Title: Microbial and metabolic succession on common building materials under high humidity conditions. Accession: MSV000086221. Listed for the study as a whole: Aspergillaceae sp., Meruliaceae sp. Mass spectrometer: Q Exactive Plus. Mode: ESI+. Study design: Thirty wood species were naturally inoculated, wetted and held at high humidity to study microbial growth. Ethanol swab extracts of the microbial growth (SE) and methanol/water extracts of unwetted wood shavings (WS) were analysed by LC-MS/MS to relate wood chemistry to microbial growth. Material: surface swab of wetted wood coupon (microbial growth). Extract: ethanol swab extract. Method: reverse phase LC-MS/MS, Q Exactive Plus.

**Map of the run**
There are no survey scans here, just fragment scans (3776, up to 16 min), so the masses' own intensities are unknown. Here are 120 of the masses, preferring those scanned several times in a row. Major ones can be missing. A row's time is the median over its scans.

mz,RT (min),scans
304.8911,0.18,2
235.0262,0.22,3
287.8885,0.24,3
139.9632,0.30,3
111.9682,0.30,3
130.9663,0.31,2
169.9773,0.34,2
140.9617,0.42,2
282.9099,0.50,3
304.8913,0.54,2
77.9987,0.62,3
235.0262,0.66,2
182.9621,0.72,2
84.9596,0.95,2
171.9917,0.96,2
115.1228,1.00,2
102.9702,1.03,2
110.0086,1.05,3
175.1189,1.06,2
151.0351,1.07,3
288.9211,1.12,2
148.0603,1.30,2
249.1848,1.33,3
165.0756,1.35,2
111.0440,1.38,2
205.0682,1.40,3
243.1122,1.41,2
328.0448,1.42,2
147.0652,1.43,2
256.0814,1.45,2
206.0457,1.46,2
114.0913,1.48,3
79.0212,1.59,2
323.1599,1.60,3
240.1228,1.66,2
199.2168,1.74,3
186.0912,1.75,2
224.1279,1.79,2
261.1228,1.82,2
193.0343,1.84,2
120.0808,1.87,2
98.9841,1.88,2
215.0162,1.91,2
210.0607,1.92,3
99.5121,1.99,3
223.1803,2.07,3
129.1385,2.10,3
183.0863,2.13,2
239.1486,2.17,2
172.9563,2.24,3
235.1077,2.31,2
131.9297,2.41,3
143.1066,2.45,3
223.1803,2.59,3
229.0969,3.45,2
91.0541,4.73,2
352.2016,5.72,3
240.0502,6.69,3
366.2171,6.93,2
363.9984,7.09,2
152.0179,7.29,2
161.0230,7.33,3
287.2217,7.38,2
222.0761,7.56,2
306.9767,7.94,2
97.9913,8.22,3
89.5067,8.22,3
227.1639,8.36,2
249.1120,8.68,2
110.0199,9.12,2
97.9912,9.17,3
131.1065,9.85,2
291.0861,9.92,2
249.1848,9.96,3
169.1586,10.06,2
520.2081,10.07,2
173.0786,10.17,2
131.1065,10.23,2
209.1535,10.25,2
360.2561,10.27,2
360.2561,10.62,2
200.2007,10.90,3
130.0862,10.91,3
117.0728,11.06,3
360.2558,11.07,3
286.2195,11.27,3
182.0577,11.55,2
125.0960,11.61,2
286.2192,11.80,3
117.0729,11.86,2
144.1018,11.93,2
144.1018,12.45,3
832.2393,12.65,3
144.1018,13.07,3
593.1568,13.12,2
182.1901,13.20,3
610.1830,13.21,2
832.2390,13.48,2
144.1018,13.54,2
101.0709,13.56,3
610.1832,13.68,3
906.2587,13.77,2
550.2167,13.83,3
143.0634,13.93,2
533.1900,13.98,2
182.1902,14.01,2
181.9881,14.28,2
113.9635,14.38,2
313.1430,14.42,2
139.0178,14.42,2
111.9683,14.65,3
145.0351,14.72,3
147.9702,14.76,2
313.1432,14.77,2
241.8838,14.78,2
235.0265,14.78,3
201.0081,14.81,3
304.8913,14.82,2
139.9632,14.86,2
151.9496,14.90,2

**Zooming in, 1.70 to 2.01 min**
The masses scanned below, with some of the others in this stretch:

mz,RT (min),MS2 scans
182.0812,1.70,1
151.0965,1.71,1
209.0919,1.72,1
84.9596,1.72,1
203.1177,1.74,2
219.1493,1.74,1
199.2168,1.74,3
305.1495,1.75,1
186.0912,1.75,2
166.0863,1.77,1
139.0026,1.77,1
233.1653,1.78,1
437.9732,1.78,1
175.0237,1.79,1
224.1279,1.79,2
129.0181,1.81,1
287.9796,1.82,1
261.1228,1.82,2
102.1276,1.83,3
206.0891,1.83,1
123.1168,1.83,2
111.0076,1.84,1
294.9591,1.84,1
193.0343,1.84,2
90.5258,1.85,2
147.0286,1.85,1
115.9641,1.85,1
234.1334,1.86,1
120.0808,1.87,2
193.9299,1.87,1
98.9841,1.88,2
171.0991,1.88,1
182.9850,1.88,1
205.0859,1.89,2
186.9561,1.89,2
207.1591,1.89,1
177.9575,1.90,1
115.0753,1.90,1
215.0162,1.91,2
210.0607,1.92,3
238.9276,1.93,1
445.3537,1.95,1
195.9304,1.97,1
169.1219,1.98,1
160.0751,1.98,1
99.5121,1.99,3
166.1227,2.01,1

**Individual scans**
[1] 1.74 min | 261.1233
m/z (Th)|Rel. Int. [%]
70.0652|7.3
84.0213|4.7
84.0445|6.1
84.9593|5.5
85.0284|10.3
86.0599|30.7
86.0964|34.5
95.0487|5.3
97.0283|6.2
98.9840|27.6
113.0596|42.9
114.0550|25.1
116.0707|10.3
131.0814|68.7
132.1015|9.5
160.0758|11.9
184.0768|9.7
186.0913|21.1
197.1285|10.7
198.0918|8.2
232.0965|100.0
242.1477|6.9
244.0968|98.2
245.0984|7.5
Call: Composition C14H17N2O3+; not identified further.
Annotated peaks:
- 244.0968 C14H14NO3+ (NH3 lost)
- 232.0965 C13H14NO3+ (CH3N lost)
- 198.0918 C13H12NO+ (CH5NO2 lost)
- 186.0913 C12H12NO+ (C2H5NO2 lost)
- 160.0758 C10H10NO+
- 131.0814 C5H11N2O2+
- 116.0707 C5H10NO2+
- 114.0550 C5H8NO2+
- 113.0596 C6H9O2+
- 97.0283 C5H5O2+
- 95.0487 C6H7O+
- 86.0964 C5H12N+
- 86.0599 C4H8NO+
- 85.0284 C4H5O2+
- 84.0445 C4H6NO+
- 70.0652 C4H8N+

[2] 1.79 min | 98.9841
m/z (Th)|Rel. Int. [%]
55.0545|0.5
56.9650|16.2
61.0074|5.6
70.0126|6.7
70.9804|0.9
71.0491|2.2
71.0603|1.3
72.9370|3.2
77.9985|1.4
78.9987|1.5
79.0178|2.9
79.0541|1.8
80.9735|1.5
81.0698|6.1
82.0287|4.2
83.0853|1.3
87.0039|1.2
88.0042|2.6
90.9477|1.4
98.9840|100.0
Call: No formula scored well. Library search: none.

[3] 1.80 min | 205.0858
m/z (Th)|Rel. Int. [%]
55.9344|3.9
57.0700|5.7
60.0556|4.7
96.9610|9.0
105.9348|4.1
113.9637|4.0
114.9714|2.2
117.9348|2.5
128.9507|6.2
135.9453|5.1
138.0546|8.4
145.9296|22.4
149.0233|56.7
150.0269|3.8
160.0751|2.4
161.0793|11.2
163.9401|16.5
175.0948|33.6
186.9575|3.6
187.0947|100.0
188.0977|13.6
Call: Tentative composition C12H13O3+. Much of the strong signal is not assigned to this ion.

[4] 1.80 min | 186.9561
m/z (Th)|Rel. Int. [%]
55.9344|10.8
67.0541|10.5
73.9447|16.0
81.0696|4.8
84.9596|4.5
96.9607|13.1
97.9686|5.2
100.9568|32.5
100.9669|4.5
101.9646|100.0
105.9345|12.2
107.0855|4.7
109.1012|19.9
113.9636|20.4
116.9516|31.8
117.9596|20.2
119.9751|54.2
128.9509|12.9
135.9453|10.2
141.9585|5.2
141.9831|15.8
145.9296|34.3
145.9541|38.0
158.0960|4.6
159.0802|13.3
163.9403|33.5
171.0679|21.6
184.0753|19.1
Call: Likely inorganic or metal-containing ion.

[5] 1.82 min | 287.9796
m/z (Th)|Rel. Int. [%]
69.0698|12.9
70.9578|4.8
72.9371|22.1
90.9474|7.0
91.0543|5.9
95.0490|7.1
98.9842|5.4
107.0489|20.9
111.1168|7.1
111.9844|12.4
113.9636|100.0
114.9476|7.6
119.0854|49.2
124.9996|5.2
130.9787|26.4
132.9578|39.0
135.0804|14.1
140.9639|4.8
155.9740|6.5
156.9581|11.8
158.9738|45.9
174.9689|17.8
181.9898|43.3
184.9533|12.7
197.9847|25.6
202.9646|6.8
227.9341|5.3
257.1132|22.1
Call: Likely inorganic or metal-containing ion.

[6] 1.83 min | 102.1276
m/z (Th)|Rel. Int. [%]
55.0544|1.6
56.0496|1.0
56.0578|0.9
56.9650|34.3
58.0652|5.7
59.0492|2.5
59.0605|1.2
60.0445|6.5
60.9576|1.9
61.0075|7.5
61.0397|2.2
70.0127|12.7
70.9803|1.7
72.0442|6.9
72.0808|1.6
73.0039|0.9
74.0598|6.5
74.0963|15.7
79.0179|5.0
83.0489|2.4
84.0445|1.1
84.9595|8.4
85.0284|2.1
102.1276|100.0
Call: Composition C6H16N+; not identified further.

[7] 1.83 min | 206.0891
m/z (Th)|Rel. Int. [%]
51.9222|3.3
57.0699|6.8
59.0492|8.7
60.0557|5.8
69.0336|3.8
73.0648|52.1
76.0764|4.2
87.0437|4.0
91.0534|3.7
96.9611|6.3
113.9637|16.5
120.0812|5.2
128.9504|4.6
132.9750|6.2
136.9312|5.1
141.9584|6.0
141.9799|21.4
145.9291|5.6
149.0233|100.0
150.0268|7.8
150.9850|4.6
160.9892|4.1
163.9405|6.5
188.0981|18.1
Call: Tentative composition C12H13O3+. The selected precursor is its M+1 isotope peak.

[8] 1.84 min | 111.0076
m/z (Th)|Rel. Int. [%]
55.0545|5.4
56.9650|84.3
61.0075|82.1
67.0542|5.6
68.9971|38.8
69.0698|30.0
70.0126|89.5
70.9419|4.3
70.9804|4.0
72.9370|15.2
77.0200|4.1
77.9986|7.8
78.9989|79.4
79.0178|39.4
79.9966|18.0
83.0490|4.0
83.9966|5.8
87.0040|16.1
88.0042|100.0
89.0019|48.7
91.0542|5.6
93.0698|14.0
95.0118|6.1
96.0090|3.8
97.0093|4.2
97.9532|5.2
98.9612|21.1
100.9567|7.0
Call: Composition C5H3O3+; not identified further. Possibly formed in the source. Much of the strong signal is not assigned to this ion.

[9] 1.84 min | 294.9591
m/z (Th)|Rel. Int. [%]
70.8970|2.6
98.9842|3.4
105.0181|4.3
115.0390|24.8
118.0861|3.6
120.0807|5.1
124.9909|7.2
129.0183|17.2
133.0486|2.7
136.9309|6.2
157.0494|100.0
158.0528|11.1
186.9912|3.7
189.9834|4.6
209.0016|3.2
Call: Formula candidates: C10H9Cl2O4S+, score 0.09. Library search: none.

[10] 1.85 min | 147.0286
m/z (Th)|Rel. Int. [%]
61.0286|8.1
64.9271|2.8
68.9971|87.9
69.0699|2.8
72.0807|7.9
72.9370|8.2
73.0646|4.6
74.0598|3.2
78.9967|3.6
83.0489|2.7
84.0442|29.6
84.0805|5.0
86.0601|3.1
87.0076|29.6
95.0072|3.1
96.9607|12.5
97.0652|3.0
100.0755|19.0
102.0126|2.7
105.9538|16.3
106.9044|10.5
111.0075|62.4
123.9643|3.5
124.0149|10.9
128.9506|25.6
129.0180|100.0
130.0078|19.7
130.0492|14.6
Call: Tentative composition C5H7O5+. Possibly formed in the source.
Annotated peaks:
- 129.0180 C5H5O4+ (H2O lost)
- 111.0075 C5H3O3+ (2 H2O lost)
- 87.0076 C3H3O3+ (C2H4O2 lost)
- 68.9971 C3HO2+ (C2H6O3 lost)
- 61.0286 C2H5O2+ (C3H2O3 lost)

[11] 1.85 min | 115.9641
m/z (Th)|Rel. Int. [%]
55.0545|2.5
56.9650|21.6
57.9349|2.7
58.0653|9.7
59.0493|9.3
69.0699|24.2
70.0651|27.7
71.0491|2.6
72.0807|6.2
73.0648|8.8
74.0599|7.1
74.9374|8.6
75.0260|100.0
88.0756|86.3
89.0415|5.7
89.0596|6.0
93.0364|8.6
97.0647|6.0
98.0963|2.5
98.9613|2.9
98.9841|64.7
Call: No formula scored well. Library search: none.

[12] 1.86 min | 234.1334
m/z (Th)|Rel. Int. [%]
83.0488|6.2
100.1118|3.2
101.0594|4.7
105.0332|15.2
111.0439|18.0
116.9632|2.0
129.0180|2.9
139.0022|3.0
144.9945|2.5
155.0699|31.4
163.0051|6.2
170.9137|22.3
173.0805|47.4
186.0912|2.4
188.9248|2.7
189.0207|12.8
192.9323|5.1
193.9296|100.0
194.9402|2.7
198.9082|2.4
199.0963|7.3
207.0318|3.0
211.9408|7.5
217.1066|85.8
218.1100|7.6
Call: Composition C10H20NO5+; not identified further. Class: Carboxylic acids and derivatives.
Annotated peaks:
- 217.1066 C10H17O5+ (NH3 lost)
- 199.0963 C10H15O4+ (H2O + NH3 lost)
- 173.0805 C8H13O4+ (C2H7NO lost)
- 155.0699 C8H11O3+
- 111.0439 C6H7O2+
- 105.0332 C7H5O+
- 101.0594 C5H9O2+
- 83.0488 C5H7O+

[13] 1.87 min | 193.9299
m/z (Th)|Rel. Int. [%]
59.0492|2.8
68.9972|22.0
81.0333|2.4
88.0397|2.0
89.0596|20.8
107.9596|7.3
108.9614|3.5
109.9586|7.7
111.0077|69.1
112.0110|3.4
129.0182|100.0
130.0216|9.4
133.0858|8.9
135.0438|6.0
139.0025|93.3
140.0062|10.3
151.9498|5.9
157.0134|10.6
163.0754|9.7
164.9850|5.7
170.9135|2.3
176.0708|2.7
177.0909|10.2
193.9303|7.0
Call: No formula scored well. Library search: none.

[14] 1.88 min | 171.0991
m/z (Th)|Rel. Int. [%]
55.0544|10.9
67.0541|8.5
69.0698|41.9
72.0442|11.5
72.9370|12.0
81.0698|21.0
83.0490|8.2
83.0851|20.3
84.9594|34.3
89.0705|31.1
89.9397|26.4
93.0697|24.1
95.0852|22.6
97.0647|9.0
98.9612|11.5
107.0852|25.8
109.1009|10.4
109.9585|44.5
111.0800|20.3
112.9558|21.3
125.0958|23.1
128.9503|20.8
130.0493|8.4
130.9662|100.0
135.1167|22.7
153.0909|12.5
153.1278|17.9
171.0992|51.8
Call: Composition C7H16NaO3+; not identified further. This ion alone may not settle the call. Much of the strong signal is not assigned to this ion.

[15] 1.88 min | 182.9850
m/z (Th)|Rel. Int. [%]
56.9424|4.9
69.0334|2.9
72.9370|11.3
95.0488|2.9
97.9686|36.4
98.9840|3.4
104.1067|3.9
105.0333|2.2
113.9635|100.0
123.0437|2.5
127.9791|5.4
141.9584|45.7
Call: Likely inorganic or metal-containing ion.

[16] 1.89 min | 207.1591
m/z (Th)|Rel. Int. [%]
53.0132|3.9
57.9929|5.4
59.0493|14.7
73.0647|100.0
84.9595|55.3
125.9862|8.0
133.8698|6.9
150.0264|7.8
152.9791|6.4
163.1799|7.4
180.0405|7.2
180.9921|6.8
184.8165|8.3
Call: Ion C10H23O4+, likely [M+H]+ of C10H22O4; structure open. The call may need more than this one scan.
Chance of each structure for C10H22O4 [M+H]+:
- COCC(C)OCC(C)OCC(C)O 32%
- 2-[2-(2-methoxypropoxy)propoxy]propan-1-ol, COC(C)COC(C)COC(C)CO 3%
- other 65%
Annotated peaks:
- 73.0647 C4H9O+
- 59.0493 C3H7O+

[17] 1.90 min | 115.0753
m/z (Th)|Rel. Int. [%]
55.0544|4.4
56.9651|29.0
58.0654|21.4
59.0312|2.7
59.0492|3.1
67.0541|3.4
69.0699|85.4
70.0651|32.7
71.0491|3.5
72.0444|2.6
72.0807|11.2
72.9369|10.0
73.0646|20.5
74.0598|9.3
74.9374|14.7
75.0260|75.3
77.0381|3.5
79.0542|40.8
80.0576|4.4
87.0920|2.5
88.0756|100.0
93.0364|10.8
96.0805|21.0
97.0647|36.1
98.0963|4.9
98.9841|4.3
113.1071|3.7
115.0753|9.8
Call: Losses from the precursor: H2O to 97.0647, 2 H2O to 79.0542, C2H2O to 73.0646, CH2O2 to 69.0699. Fragments with one fitting formula: 97.0647 C6H9O+, 74.0598 C3H8NO+, 70.0651 C4H8N+, 69.0699 C5H9+, 58.0654 C3H8N+. Often a marker: 70.0651 (proline immonium); isomers are possible. No formula scored well. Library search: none.

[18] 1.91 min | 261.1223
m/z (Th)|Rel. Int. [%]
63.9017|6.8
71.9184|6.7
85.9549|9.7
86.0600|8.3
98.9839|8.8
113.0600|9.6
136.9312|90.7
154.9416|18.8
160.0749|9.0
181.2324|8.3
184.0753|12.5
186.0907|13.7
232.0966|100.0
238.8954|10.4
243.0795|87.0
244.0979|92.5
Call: Tentative composition C14H17N2O3+.

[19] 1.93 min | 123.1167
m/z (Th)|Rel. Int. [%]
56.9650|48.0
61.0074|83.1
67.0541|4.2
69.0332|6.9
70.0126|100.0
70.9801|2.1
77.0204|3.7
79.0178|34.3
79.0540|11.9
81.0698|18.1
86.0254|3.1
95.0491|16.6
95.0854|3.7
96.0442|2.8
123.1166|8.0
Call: Composition C9H15+; not identified further. Possibly formed in the source. Much of the strong signal is not assigned to this ion.

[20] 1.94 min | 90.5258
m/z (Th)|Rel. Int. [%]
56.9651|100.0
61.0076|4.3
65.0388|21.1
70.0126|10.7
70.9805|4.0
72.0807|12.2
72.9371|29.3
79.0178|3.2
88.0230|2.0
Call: No formula scored well. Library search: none.

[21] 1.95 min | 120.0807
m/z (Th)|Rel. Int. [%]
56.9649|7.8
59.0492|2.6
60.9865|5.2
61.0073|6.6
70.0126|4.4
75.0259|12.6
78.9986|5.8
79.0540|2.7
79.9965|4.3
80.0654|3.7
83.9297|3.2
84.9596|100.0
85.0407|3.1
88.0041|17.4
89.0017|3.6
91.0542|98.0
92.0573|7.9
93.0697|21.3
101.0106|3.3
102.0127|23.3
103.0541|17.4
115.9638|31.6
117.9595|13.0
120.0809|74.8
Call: Composition C8H10N+; not identified further.

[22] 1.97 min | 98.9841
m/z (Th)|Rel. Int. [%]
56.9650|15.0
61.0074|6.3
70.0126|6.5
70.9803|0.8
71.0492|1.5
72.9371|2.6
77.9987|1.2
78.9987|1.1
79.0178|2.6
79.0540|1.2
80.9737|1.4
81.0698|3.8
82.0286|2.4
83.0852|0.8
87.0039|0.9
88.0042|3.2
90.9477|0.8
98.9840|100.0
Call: No formula scored well. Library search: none.

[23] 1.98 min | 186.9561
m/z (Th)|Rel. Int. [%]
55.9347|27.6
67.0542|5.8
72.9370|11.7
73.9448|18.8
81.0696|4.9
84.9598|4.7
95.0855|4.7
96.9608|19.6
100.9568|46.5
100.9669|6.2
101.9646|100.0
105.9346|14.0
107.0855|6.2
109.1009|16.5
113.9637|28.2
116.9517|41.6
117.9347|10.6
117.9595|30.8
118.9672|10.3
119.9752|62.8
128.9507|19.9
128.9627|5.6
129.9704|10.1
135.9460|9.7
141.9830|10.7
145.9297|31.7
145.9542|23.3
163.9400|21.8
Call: Likely inorganic or metal-containing ion.

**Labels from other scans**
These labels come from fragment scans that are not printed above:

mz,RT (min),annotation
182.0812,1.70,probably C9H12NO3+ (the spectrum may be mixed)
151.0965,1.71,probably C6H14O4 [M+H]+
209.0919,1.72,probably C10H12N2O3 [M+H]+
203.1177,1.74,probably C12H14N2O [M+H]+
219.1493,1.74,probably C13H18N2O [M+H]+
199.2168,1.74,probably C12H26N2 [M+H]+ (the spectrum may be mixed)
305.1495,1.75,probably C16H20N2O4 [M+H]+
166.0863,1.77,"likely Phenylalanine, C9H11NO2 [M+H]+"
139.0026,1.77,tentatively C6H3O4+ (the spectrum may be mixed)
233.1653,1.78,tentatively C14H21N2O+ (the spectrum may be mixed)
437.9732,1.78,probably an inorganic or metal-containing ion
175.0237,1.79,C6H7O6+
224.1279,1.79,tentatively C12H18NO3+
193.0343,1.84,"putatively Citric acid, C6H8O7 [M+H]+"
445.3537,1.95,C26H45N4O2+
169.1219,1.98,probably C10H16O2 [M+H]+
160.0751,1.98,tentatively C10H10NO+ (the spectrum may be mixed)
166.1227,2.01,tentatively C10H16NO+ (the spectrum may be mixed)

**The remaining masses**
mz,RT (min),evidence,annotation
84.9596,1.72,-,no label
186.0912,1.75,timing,probably [M+H-NH3]+ of the molecule that gives 203.1177 (C12H14N2O)
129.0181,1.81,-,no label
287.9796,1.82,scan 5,probably an inorganic or metal-containing ion
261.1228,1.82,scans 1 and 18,C14H17N2O3+
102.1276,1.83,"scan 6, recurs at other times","probably C6H16N+ (perhaps background, or a peak's tail)"
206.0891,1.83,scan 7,perhaps an isotope peak of C12H13O3+
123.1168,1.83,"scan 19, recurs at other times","probably C9H15+ (the spectrum may be mixed) (perhaps background, or a peak's tail)"
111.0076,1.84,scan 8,probably C5H3O3+ (the spectrum may be mixed)
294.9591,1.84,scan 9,no label
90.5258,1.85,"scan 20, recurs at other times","no label (perhaps background, or a peak's tail)"
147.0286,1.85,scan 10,tentatively C5H7O5+
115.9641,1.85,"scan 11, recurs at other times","no label (perhaps background, or a peak's tail)"
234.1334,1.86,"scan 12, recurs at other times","C10H20NO5+ (perhaps background, or a peak's tail)"
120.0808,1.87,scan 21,probably C8H10N+
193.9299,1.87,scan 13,no label
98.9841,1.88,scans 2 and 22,no label
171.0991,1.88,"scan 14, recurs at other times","probably C7H16NaO3+ (the spectrum may be mixed) (perhaps background, or a peak's tail)"
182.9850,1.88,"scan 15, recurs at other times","probably an inorganic or metal-containing ion (perhaps background, or a peak's tail)"
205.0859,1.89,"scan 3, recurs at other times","tentatively C12H13O3+ (the spectrum may be mixed) (perhaps background, or a peak's tail)"
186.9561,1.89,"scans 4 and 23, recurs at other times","probably an inorganic or metal-containing ion (perhaps background, or a peak's tail)"
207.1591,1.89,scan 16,probably C10H22O4 [M+H]+
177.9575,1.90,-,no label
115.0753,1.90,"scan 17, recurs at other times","no label (perhaps background, or a peak's tail)"
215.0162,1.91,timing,probably [M+Na]+ of the molecule that gives 193.0343 (putatively Citric acid)
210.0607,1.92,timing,probably [M+NH4]+ of the molecule that gives 193.0343 (putatively Citric acid)
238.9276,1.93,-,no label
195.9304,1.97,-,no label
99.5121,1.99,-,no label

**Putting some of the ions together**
- At 1.74 min, 2 masses probably come from one molecule, C12H14N2O: 203.1177 [M+H]+ and 186.0912 [M+H-NH3]+.
- At 1.84 min, 3 masses probably come from one molecule, putatively Citric acid (C6H8O7): 193.0343 [M+H]+, 215.0162 [M+Na]+ and 210.0607 [M+NH4]+.